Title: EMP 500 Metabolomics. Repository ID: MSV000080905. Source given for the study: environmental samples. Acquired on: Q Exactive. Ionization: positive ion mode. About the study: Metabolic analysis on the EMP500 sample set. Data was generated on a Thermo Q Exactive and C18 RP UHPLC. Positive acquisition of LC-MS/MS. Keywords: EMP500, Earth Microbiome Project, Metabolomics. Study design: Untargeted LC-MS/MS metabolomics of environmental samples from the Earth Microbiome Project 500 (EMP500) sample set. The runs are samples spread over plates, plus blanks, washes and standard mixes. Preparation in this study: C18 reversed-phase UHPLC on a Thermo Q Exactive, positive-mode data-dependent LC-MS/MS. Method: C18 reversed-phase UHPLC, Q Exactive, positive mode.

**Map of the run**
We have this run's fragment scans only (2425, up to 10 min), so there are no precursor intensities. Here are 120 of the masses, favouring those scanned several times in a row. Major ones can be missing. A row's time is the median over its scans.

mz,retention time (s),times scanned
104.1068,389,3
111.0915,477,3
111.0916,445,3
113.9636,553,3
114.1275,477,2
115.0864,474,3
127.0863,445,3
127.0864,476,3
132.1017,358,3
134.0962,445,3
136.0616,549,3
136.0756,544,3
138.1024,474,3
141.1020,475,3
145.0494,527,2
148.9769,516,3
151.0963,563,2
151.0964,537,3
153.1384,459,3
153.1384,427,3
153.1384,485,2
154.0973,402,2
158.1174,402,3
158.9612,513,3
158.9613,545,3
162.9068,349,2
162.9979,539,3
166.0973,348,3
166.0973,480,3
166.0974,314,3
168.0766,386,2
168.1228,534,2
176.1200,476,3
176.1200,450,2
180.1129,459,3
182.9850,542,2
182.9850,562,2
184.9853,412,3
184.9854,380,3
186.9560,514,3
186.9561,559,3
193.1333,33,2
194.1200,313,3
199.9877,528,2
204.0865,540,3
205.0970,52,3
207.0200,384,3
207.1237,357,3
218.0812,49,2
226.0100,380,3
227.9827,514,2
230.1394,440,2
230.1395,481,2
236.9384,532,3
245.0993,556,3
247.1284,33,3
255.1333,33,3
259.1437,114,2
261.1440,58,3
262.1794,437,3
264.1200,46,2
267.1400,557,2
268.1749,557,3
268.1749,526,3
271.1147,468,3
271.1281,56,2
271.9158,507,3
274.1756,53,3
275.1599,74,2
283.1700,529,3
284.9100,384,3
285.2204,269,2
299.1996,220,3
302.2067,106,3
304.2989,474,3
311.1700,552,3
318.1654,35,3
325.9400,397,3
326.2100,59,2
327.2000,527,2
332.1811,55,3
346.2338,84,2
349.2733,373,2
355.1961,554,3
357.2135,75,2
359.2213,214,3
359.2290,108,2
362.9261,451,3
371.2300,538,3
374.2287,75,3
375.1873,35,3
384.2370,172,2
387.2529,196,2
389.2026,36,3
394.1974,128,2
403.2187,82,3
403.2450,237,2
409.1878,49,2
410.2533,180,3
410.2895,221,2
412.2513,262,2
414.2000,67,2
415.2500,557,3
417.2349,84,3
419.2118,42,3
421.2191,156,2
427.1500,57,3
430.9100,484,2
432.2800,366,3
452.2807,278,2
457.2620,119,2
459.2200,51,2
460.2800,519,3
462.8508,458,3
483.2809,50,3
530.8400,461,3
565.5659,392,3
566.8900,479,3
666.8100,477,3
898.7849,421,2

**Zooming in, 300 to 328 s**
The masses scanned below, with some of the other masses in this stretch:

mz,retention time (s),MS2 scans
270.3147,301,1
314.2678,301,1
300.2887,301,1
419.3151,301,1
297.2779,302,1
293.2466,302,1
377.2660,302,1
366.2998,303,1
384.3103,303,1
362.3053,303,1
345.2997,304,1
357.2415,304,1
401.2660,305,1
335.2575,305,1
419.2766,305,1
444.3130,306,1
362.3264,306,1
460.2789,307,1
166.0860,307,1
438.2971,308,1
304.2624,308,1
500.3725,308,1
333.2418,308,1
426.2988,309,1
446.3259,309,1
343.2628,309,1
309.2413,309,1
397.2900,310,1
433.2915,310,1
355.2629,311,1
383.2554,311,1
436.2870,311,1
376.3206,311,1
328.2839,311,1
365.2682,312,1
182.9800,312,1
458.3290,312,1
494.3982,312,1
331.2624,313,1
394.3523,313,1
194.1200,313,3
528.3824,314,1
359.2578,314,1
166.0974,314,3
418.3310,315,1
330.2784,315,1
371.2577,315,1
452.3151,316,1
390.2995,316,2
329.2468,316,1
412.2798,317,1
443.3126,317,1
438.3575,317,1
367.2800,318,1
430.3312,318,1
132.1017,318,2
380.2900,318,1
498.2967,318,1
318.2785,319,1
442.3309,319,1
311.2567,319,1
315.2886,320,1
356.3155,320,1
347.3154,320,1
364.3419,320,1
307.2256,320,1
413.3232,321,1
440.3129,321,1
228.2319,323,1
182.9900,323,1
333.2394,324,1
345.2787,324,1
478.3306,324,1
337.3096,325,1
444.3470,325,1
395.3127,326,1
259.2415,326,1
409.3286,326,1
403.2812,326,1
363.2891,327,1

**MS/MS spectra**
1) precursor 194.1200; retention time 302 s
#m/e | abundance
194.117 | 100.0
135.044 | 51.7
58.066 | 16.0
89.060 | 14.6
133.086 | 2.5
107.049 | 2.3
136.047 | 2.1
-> C11H16NO2+; most likely C11H15NO2 as [M+H]+. No structure assigned.
Ranked candidates for C11H15NO2 [M+H]+: Butyl 4-aminobenzoate, CCCCOC(=O)c1ccc(N)cc1, p=0.20; pentyl pyridine-4-carboxylate, CCCCCOC(=O)c1ccncc1, p=0.04; something else, p=0.76
Annotated peaks: 194.117 = C11H16NO2+ (precursor); 135.044 = C8H7O2+ (loss of C3H9N); 107.049 = C7H7O+ (loss of C4H9NO); 58.066 = C3H8N+ (loss of C8H8O2)

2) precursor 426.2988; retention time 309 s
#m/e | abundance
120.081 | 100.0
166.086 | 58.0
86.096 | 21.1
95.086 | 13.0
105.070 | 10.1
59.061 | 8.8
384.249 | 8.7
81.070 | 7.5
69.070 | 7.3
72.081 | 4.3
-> Level 3: C27H39NO3 | [M+H]+ | FA 18:3 amide of phenylalanine or isomer. Double-bond position and branching are not determined.
Annotated peaks: 166.086 = C9H12NO2+; 120.081 = C8H10N+; 105.070 = C8H9+; 95.086 = C7H11+; 81.070 = C6H9+; 69.070 = C5H9+

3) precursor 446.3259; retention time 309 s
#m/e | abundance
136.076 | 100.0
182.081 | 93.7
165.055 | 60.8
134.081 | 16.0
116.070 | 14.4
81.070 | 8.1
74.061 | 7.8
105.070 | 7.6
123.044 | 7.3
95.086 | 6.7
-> The ion is C27H44NO4+.
Annotated peaks: 182.081 = C9H12NO3+; 165.055 = C9H9O3+; 136.076 = C8H10NO+; 134.081 = C5H12NO3+; 123.044 = C7H7O2+; 116.070 = C5H10NO2+; 105.070 = C8H9+; 95.086 = C7H11+; 81.070 = C6H9+; 74.061 = C3H8NO+

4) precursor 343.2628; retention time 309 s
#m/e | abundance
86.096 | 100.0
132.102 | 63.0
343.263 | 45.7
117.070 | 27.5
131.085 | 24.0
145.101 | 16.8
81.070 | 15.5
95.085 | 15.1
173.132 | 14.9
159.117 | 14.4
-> Low-mass fragments fit 173.132 C13H17+, 159.117 C12H15+, 145.101 C11H13+, 132.102 C6H14NO2+, 131.085 C10H11+, 117.070 C9H9+, 95.085 C7H11+, 86.096 C5H12N+, 81.070 C6H9+. Possible markers: 86.096 (leucine or isoleucine immonium).

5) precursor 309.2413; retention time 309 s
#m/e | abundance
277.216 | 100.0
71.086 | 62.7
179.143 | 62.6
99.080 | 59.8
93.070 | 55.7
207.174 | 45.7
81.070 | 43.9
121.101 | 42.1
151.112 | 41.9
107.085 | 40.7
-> Tentatively the lipid FA 18:3;O methyl ester (C19H32O3, [M+H]+).
Annotated peaks: 277.216 = C18H29O2+ (loss of CH4O); 207.174 = C14H23O+ (loss of C5H10O2); 179.143 = C12H19O+ (loss of C7H14O2); 151.112 = C10H15O+ (loss of C9H18O2); 121.101 = C9H13+ (loss of C10H20O3); 107.085 = C8H11+; 99.080 = C6H11O+; 93.070 = C7H9+; 81.070 = C6H9+; 71.086 = C5H11+

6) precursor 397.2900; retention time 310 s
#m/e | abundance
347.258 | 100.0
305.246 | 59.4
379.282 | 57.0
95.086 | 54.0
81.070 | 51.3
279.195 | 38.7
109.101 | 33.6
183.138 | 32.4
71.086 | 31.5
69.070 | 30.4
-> Low-mass fragments fit 109.101 C8H13+, 95.086 C7H11+, 81.070 C6H9+, 71.086 C5H11+, 69.070 C5H9+.

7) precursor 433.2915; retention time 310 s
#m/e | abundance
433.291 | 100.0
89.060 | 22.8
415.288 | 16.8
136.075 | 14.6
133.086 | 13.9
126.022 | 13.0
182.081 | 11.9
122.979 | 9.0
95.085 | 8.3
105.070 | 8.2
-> C24H42NaO5+; most likely C24H42O5 as [M+Na]+. No structure assigned. A better scan would help confirm this.
Annotated peaks: 433.291 = C24H42NaO5+ (precursor); 105.070 = C8H9+; 95.085 = C7H11+

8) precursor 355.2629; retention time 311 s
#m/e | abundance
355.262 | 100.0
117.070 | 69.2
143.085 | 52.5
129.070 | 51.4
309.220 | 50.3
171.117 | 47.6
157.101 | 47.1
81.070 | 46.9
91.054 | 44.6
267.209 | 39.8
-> C24H35O2+; most likely C24H36O3 as [M+H-H2O]+. No structure assigned.
Annotated peaks: 355.262 = C24H35O2+ (precursor); 309.220 = C22H29O+ (loss of C2H6O); 171.117 = C13H15+ (loss of C11H20O2); 157.101 = C12H13+ (loss of C12H22O2); 143.085 = C11H11+; 129.070 = C10H9+; 117.070 = C9H9+; 91.054 = C7H7+; 81.070 = C6H9+

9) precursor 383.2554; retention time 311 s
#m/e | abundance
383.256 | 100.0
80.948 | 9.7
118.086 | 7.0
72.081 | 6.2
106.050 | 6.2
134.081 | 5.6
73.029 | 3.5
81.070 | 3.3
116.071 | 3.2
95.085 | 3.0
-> Low-mass fragments fit 134.081 C5H12NO3+, 118.086 C5H12NO2+, 116.071 C5H10NO2+, 106.050 C3H8NO3+, 95.085 C7H11+, 81.070 C6H9+, 73.029 C3H5O2+, 72.081 C4H10N+.

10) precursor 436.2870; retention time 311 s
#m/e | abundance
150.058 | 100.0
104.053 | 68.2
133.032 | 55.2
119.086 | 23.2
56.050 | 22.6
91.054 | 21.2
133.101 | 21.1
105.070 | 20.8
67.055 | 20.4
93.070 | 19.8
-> C25H42NO3S+; most likely C25H41NO3S as [M+H]+. No structure assigned.
Annotated peaks: 150.058 = C5H12NO2S+; 133.101 = C10H13+; 133.032 = C5H9O2S+; 119.086 = C9H11+; 105.070 = C8H9+; 104.053 = C4H10NS+; 93.070 = C7H9+; 91.054 = C7H7+; 67.055 = C5H7+; 56.050 = C3H6N+

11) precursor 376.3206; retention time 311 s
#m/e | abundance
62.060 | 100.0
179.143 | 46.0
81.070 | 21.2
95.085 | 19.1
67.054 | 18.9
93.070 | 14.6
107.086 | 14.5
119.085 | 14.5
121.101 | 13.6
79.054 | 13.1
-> Lipid: NAE 22:4 (C24H41NO2, [M+H]+).
Annotated peaks: 179.143 = C12H19O+ (loss of C12H23NO); 121.101 = C9H13+; 119.085 = C9H11+; 107.086 = C8H11+; 95.085 = C7H11+; 93.070 = C7H9+; 81.070 = C6H9+; 79.054 = C6H7+; 67.054 = C5H7+; 62.060 = C2H8NO+

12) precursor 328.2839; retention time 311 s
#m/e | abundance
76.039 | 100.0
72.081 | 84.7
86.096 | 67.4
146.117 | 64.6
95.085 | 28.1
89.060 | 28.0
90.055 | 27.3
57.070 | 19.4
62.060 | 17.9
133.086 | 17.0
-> [M+H]+ of C19H37NO3; probably Ala-C16:0, CCCCCCCCCCCCCCCC(=O)NC(C)C(=O)O or a near isomer.
Annotated peaks: 146.117 = C7H16NO2+ (loss of C12H22O); 95.085 = C7H11+; 90.055 = C3H8NO2+; 86.096 = C5H12N+; 76.039 = C2H6NO2+; 72.081 = C4H10N+; 62.060 = C2H8NO+; 57.070 = C4H9+

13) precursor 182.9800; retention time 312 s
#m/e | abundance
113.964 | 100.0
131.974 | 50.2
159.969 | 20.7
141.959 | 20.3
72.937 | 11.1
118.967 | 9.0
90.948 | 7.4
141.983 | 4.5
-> Likely inorganic or metal-containing ion.

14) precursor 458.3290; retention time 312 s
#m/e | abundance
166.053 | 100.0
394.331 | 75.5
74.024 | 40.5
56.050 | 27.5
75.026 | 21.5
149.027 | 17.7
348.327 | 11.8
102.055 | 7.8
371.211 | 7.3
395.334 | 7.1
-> Ion formula probably C25H48NO4S+. Class: Carboxylic acids and derivatives.
Annotated peaks: 394.331 = C24H44NO3+ (loss of CH4OS); 348.327 = C23H42NO+ (loss of C2H6O3S); 166.053 = C5H12NO3S+; 149.027 = C5H9O3S+; 102.055 = C4H8NO2+; 75.026 = C3H7S+; 74.024 = C2H4NO2+; 56.050 = C3H6N+

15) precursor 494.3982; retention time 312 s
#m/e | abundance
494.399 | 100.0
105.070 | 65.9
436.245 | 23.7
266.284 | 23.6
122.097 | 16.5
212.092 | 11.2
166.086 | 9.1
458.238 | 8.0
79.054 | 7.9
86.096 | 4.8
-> Low-mass fragments fit 122.097 C8H12N+, 105.070 C8H9+, 86.096 C5H12N+, 79.054 C6H7+.

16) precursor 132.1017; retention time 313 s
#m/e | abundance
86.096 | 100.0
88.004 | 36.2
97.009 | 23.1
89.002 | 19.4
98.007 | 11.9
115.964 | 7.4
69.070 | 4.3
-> C6H14NO2+; most likely C6H13NO2 as [M+H]+. No structure assigned.
Ranked candidates for C6H13NO2 [M+H]+: Leucine, CC(C)CC(N)C(=O)O, p=0.13; Isoleucine, CCC(C)C(N)C(=O)O, p=0.06; Norleucine, CCCCC(N)C(=O)O, p=0.04; something else, p=0.77
Annotated peaks: 86.096 = C5H12N+ (loss of CH2O2); 69.070 = C5H9+ (loss of CH5NO2)

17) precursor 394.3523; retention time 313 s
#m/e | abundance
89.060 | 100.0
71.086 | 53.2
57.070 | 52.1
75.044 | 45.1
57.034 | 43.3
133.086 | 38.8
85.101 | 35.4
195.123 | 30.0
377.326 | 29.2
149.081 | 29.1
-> [M+NH4]+ of C21H44O5; a weak lead is 3-(2-methoxy-3-tetradecoxypropoxy)propane-1,2-diol, CCCCCCCCCCCCCCOCC(COCC(O)CO)OC or something close to it.
Ranked candidates for C21H44O5 [M+NH4]+: 3-(2-methoxy-3-tetradecoxypropoxy)propane-1,2-diol, CCCCCCCCCCCCCCOCC(COCC(O)CO)OC, p=0.35; 3-(1-methoxy-3-tetradecoxypropan-2-yl)oxypropane-1,2-diol, CCCCCCCCCCCCCCOCC(COC)OCC(O)CO, p=0.11; 3-(2-hydroxy-3-tetradecoxypropoxy)-2-methoxypropan-1-ol, CCCCCCCCCCCCCCOCC(O)COCC(CO)OC, p=0.03; something else, p=0.51
Annotated peaks: 377.326 = C21H45O5+ (loss of NH3); 195.123 = C8H19O5+ (loss of C13H29N); 149.081 = C6H13O4+; 85.101 = C6H13+; 75.044 = C3H7O2+; 71.086 = C5H11+; 57.070 = C4H9+; 57.034 = C3H5O+

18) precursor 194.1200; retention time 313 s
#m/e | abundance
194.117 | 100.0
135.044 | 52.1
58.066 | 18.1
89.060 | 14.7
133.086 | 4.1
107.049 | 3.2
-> C11H16NO2+; most likely C11H15NO2 as [M+H]+. No structure assigned.
Ranked candidates for C11H15NO2 [M+H]+: Butyl 4-aminobenzoate, CCCCOC(=O)c1ccc(N)cc1, p=0.20; pentyl pyridine-4-carboxylate, CCCCCOC(=O)c1ccncc1, p=0.04; something else, p=0.76
Annotated peaks: 194.117 = C11H16NO2+ (precursor); 135.044 = C8H7O2+ (loss of C3H9N); 107.049 = C7H7O+ (loss of C4H9NO); 58.066 = C3H8N+ (loss of C8H8O2)

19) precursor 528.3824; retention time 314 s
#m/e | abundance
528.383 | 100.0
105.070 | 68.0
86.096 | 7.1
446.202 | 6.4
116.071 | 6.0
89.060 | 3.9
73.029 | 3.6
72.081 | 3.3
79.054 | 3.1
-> Low-mass fragments fit 116.071 C5H10NO2+, 105.070 C8H9+, 89.060 C4H9O2+, 86.096 C5H12N+, 73.029 C3H5O2+.

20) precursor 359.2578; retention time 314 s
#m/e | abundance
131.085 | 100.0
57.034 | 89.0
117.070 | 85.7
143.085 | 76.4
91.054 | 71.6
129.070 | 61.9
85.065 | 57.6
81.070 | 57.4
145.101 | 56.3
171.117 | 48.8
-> Tentatively the lipid FA 22:6;O methyl ester (C23H34O3, [M+H]+).
Annotated peaks: 171.117 = C13H15+ (loss of C10H20O3); 145.101 = C11H13+; 143.085 = C11H11+; 131.085 = C10H11+; 129.070 = C10H9+; 117.070 = C9H9+; 91.054 = C7H7+; 85.065 = C5H9O+; 81.070 = C6H9+; 57.034 = C3H5O+

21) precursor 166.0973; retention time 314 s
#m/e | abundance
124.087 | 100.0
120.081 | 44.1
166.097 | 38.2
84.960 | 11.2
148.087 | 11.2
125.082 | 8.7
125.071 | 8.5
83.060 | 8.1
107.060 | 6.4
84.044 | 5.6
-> C8H12N3O+; most likely C8H11N3O as [M+H]+. No structure assigned.
Annotated peaks: 166.097 = C8H12N3O+ (precursor); 148.087 = C8H10N3+ (loss of H2O); 125.071 = C6H9N2O+ (loss of C2H3N); 124.087 = C6H10N3+ (loss of C2H2O); 107.060 = C6H7N2+ (loss of C2H5NO); 84.044 = C4H6NO+ (loss of C4H6N2); 83.060 = C4H7N2+ (loss of C4H5NO)

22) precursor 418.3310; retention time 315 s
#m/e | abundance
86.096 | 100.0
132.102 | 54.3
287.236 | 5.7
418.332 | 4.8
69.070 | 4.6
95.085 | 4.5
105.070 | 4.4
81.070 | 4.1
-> C26H44NO3+; most likely C26H43NO3 as [M+H]+. No structure assigned. Class: Carboxylic acids and derivatives.
Annotated peaks: 418.332 = C26H44NO3+ (precursor); 287.236 = C20H31O+ (loss of C6H13NO2); 132.102 = C6H14NO2+; 105.070 = C8H9+; 95.085 = C7H11+; 86.096 = C5H12N+; 81.070 = C6H9+; 69.070 = C5H9+

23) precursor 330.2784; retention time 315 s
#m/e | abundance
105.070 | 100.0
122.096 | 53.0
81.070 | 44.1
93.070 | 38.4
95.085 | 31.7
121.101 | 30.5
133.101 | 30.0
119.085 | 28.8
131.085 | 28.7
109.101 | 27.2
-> The ion is C22H36NO+.
Annotated peaks: 133.101 = C10H13+ (loss of C12H23NO); 131.085 = C10H11+ (loss of C12H25NO); 122.096 = C8H12N+; 121.101 = C9H13+; 119.085 = C9H11+; 109.101 = C8H13+; 105.070 = C8H9+; 95.085 = C7H11+; 93.070 = C7H9+; 81.070 = C6H9+

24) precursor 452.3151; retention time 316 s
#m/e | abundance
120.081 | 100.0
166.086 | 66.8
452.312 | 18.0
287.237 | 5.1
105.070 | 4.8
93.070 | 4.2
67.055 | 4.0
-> C29H42NO3+; most likely C29H41NO3 as [M+H]+. No structure assigned.
Annotated peaks: 452.312 = C29H42NO3+ (precursor); 287.237 = C20H31O+ (loss of C9H11NO2); 166.086 = C9H12NO2+; 120.081 = C8H10N+; 105.070 = C8H9+; 93.070 = C7H9+; 67.055 = C5H7+

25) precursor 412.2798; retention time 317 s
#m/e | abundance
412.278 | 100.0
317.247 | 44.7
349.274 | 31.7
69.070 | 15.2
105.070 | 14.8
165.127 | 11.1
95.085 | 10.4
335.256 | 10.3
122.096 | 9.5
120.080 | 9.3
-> Ion formula probably C21H38N3O5+.
Annotated peaks: 412.278 = C21H38N3O5+ (precursor); 349.274 = C20H35N3O2+•; 335.256 = C19H33N3O2+•; 317.247 = C19H31N3O+•; 165.127 = C11H17O+; 122.096 = C8H12N+; 120.080 = C8H10N+; 105.070 = C8H9+; 95.085 = C7H11+; 69.070 = C5H9+

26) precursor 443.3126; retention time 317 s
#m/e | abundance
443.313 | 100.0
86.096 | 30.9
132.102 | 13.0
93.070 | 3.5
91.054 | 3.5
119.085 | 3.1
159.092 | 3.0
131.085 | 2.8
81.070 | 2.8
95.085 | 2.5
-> Low-mass fragments fit 159.092 C10H11N2+, 132.102 C6H14NO2+, 131.085 C10H11+, 119.085 C9H11+, 95.085 C7H11+, 93.070 C7H9+, 91.054 C7H7+, 86.096 C5H12N+, 81.070 C6H9+. Possible markers: 86.096 (leucine or isoleucine immonium). Formula candidates: C24H39N6O2+ 0.09; C23H43N2O6+ 0.09.

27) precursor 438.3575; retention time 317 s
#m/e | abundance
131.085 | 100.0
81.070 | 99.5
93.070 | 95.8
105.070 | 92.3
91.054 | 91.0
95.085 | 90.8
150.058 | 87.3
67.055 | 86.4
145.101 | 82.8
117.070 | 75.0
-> Ion formula probably C26H48NO4+. Another ion of the same compound would help confirm this.
Annotated peaks: 145.101 = C11H13+; 131.085 = C10H11+; 117.070 = C9H9+; 105.070 = C8H9+; 95.085 = C7H11+; 93.070 = C7H9+; 91.054 = C7H7+; 81.070 = C6H9+; 67.055 = C5H7+

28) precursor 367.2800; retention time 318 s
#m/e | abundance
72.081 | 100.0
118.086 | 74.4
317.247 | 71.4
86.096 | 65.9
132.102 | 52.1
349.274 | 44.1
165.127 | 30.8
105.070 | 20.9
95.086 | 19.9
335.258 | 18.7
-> Low-mass fragments fit 165.127 C11H17O+, 132.102 C6H14NO2+, 118.086 C5H12NO2+, 105.070 C8H9+, 95.086 C7H11+, 86.096 C5H12N+, 72.081 C4H10N+. Possible markers: 86.096 (leucine or isoleucine immonium).

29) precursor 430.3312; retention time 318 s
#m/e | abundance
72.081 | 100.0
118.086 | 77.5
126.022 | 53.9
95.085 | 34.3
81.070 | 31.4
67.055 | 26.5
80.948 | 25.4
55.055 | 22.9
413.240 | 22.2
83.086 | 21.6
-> Ion formula probably C27H44NO3+.
Annotated peaks: 118.086 = C5H12NO2+; 95.085 = C7H11+; 83.086 = C6H11+; 81.070 = C6H9+; 72.081 = C4H10N+; 67.055 = C5H7+; 55.055 = C4H7+

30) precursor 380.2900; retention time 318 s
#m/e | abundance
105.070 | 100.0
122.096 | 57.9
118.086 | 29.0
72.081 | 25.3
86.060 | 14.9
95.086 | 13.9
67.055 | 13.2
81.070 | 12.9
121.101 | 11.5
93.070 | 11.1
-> Formula candidates: C21H38N3O3+ 0.81. If right, neutral C21H37N3O3, [M+H]+. If C21H38N3O3+: fragment formulas: 122.096 C8H12N+, 121.101 C9H13+, 118.086 C5H12NO2+, 105.070 C8H9+, 95.086 C7H11+, 93.070 C7H9+, 86.060 C4H8NO+, 81.070 C6H9+, 72.081 C4H10N+, 67.055 C5H7+.

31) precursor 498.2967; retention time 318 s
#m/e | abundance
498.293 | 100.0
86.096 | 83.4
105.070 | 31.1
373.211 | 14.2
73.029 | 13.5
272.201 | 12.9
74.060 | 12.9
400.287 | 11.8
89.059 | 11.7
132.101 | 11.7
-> Low-mass fragments fit 105.070 C8H9+, 89.059 C4H9O2+, 86.096 C5H12N+, 74.060 C3H8NO+, 73.029 C3H5O2+. Possible markers: 86.096 (leucine or isoleucine immonium).

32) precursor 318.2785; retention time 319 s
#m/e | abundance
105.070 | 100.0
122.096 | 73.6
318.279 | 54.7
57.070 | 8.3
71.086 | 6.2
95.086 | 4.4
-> The ion is C21H36NO+.
Annotated peaks: 318.279 = C21H36NO+ (precursor); 122.096 = C8H12N+ (loss of C13H24O); 105.070 = C8H9+; 95.086 = C7H11+; 71.086 = C5H11+; 57.070 = C4H9+

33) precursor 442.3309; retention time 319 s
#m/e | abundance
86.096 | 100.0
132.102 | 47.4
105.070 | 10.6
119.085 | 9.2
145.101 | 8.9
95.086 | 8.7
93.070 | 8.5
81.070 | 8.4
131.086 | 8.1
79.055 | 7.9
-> C28H44NO3+; most likely C28H43NO3 as [M+H]+. No structure assigned.
Annotated peaks: 145.101 = C11H13+; 132.102 = C6H14NO2+; 131.086 = C10H11+; 119.085 = C9H11+; 105.070 = C8H9+; 95.086 = C7H11+; 93.070 = C7H9+; 86.096 = C5H12N+; 81.070 = C6H9+; 79.055 = C6H7+

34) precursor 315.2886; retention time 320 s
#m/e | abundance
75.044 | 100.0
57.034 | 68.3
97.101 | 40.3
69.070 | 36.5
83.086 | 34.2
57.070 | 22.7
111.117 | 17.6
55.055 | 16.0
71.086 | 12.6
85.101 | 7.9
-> Probably MG O-16:1, C19H38O3, as [M+H]+.
Annotated peaks: 111.117 = C8H15+; 97.101 = C7H13+; 85.101 = C6H13+; 83.086 = C6H11+; 75.044 = C3H7O2+; 71.086 = C5H11+; 69.070 = C5H9+; 57.070 = C4H9+; 57.034 = C3H5O+; 55.055 = C4H7+

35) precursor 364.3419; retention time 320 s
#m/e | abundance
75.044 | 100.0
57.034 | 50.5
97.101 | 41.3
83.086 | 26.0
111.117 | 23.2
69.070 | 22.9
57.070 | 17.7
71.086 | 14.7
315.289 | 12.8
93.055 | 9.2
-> [M+NH4]+ of C20H42O4; a weak lead is 1-O-(2R-methoxy-hexadecyl)-glycerol, CCCCCCCCCCCCCCC(COCC(O)CO)OC or something close to it.
Annotated peaks: 315.289 = C19H39O3+; 111.117 = C8H15+; 97.101 = C7H13+; 93.055 = C3H9O3+; 83.086 = C6H11+; 75.044 = C3H7O2+; 71.086 = C5H11+; 69.070 = C5H9+; 57.070 = C4H9+; 57.034 = C3H5O+

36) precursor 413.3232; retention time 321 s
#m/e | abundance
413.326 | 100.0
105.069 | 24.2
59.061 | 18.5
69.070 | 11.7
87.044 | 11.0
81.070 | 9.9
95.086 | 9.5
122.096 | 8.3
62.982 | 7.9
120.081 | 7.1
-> Low-mass fragments fit 122.096 C8H12N+, 120.081 C8H10N+, 105.069 C8H9+, 95.086 C7H11+, 87.044 C4H7O2+, 81.070 C6H9+, 69.070 C5H9+, 59.061 C2H7N2+. Possible markers: 120.081 (phenylalanine immonium). Formula candidates: C20H41N6O3+ 0.17.

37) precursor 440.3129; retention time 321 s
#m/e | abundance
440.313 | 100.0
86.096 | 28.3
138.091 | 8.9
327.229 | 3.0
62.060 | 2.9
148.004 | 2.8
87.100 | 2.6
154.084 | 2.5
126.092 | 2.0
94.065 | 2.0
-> Ion formula probably C21H47NO6P+. Another ion of the same compound would help confirm this.
Annotated peaks: 440.313 = C21H47NO6P+ (precursor); 327.229 = C15H36O5P+ (loss of C6H11NO)

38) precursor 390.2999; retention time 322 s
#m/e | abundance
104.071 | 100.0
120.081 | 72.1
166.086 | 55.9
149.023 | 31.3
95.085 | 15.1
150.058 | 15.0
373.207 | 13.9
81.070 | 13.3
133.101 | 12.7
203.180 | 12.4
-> Ion formula probably C24H40NO3+.
Annotated peaks: 203.180 = C15H23+ (loss of C9H17NO3); 166.086 = C9H12NO2+; 149.023 = C8H5O3+; 133.101 = C10H13+; 120.081 = C8H10N+; 104.071 = C4H10NO2+; 95.085 = C7H11+; 81.070 = C6H9+

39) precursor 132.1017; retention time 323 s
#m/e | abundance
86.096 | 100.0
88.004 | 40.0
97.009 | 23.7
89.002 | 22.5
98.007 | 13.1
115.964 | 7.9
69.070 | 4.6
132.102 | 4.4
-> C6H14NO2+; most likely C6H13NO2 as [M+H]+. No structure assigned.
Ranked candidates for C6H13NO2 [M+H]+: Leucine, CC(C)CC(N)C(=O)O, p=0.13; Isoleucine, CCC(C)C(N)C(=O)O, p=0.06; Norleucine, CCCCC(N)C(=O)O, p=0.04; something else, p=0.77
Annotated peaks: 132.102 = C6H14NO2+ (precursor); 86.096 = C5H12N+ (loss of CH2O2); 69.070 = C5H9+ (loss of CH5NO2)

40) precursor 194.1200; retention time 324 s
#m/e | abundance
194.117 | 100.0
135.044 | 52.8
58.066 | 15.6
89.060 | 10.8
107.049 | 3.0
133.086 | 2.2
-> C11H16NO2+; most likely C11H15NO2 as [M+H]+. No structure assigned.
Annotated peaks: 194.117 = C11H16NO2+ (precursor); 135.044 = C8H7O2+ (loss of C3H9N); 107.049 = C7H7O+ (loss of C4H9NO); 58.066 = C3H8N+ (loss of C8H8O2)

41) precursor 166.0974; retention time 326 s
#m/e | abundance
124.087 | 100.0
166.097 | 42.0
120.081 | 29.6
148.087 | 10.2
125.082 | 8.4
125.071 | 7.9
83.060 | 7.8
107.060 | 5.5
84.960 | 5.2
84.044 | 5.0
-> C8H12N3O+; most likely C8H11N3O as [M+H]+. No structure assigned.
Ranked candidates for C8H11N3O [M+H]+: N-(2,5-dimethylpyrimidin-4-yl)acetamide, CC(=O)Nc1nc(C)ncc1C (in silico), p=0.09; CC(=O)Nc1cnc(C)nc1C (in silico), p=0.04; CC(=O)Nc1nc(C)cnc1C (in silico), p=0.04; something else, p=0.83
Annotated peaks: 166.097 = C8H12N3O+ (precursor); 148.087 = C8H10N3+ (loss of H2O); 125.071 = C6H9N2O+ (loss of C2H3N); 124.087 = C6H10N3+ (loss of C2H2O); 107.060 = C6H7N2+ (loss of C2H5NO); 84.044 = C4H6NO+ (loss of C4H6N2); 83.060 = C4H7N2+ (loss of C4H5NO)

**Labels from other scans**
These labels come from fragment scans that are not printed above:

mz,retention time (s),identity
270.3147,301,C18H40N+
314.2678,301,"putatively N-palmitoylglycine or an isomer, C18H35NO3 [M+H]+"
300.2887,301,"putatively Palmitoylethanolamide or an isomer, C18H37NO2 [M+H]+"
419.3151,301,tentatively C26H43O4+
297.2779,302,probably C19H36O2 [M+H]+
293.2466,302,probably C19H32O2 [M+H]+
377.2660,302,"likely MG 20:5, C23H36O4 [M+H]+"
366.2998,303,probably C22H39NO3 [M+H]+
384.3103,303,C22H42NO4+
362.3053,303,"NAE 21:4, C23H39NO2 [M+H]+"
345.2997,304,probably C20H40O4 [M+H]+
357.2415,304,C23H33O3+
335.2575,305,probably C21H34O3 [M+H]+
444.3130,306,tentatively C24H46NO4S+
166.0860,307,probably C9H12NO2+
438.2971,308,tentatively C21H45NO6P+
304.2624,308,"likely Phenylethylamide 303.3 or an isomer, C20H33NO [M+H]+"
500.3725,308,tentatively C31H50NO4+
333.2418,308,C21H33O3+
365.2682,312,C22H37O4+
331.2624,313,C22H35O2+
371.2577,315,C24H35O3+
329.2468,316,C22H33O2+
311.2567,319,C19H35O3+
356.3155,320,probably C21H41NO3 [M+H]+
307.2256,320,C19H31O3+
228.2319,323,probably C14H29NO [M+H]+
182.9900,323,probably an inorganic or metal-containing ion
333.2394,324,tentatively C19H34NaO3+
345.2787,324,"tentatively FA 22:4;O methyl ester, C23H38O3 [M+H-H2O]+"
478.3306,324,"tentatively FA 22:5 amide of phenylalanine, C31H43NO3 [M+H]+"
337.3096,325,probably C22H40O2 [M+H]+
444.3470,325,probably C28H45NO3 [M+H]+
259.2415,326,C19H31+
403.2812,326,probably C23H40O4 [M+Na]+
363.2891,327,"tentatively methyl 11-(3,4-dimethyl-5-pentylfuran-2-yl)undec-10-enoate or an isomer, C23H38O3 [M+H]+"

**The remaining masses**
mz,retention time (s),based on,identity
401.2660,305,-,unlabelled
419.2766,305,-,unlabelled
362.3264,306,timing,probably [M+NH4]+ of the molecule that gives 345.2997 (C20H40O4)
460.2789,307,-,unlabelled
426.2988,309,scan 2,"tentatively FA 18:3 amide of phenylalanine or an isomer, C27H39NO3 [M+H]+"
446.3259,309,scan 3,C27H44NO4+
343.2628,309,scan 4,unlabelled
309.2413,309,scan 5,"tentatively FA 18:3;O methyl ester, C19H32O3 [M+H]+"
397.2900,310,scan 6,unlabelled
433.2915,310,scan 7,probably C24H42O5 [M+Na]+
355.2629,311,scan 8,probably C24H36O3 [M+H-H2O]+
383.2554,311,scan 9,unlabelled
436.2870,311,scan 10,probably C25H41NO3S [M+H]+
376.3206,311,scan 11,"NAE 22:4, C24H41NO2 [M+H]+"
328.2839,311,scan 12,"likely Ala-C16:0 or an isomer, C19H37NO3 [M+H]+"
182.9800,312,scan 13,probably an inorganic or metal-containing ion
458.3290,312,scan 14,tentatively C25H48NO4S+
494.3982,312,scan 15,unlabelled
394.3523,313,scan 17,"tentatively 3-(2-methoxy-3-tetradecoxypropoxy)propane-1,2-diol or an isomer, C21H44O5 [M+NH4]+"
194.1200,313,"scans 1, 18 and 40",probably C11H15NO2 [M+H]+
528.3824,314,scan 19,unlabelled
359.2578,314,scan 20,"tentatively FA 22:6;O methyl ester, C23H34O3 [M+H]+"
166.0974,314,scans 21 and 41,probably C8H11N3O [M+H]+
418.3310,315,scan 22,probably C26H43NO3 [M+H]+
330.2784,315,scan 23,C22H36NO+
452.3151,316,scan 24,probably C29H41NO3 [M+H]+
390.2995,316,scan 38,tentatively C24H40NO3+
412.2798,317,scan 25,tentatively C21H38N3O5+
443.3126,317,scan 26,unlabelled
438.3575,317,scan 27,tentatively C26H48NO4+
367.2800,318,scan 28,unlabelled
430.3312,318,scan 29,tentatively C27H44NO3+
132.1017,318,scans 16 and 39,probably C6H13NO2 [M+H]+
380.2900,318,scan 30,unlabelled
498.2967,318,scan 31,unlabelled
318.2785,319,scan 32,C21H36NO+
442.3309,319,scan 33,probably C28H43NO3 [M+H]+
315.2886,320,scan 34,"likely MG O-16:1, C19H38O3 [M+H]+"
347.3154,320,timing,probably [M+H]+ of the molecule that gives 364.3419 (tentatively 1-O-(2R-methoxy-hexadecyl)-glycerol or an isomer)
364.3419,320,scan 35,"tentatively 1-O-(2R-methoxy-hexadecyl)-glycerol or an isomer, C20H42O4 [M+NH4]+"
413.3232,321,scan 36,unlabelled
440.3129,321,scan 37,tentatively C21H47NO6P+
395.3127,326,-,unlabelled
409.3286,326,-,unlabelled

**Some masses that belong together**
- At 304 s, 2 masses probably come from one molecule, C20H40O4: 345.2997 [M+H]+ and 362.3264 [M+NH4]+.
- At 320 s, 2 masses probably come from one molecule, tentatively 1-O-(2R-methoxy-hexadecyl)-glycerol or an isomer (C20H42O4): 364.3419 [M+NH4]+ and 347.3154 [M+H]+.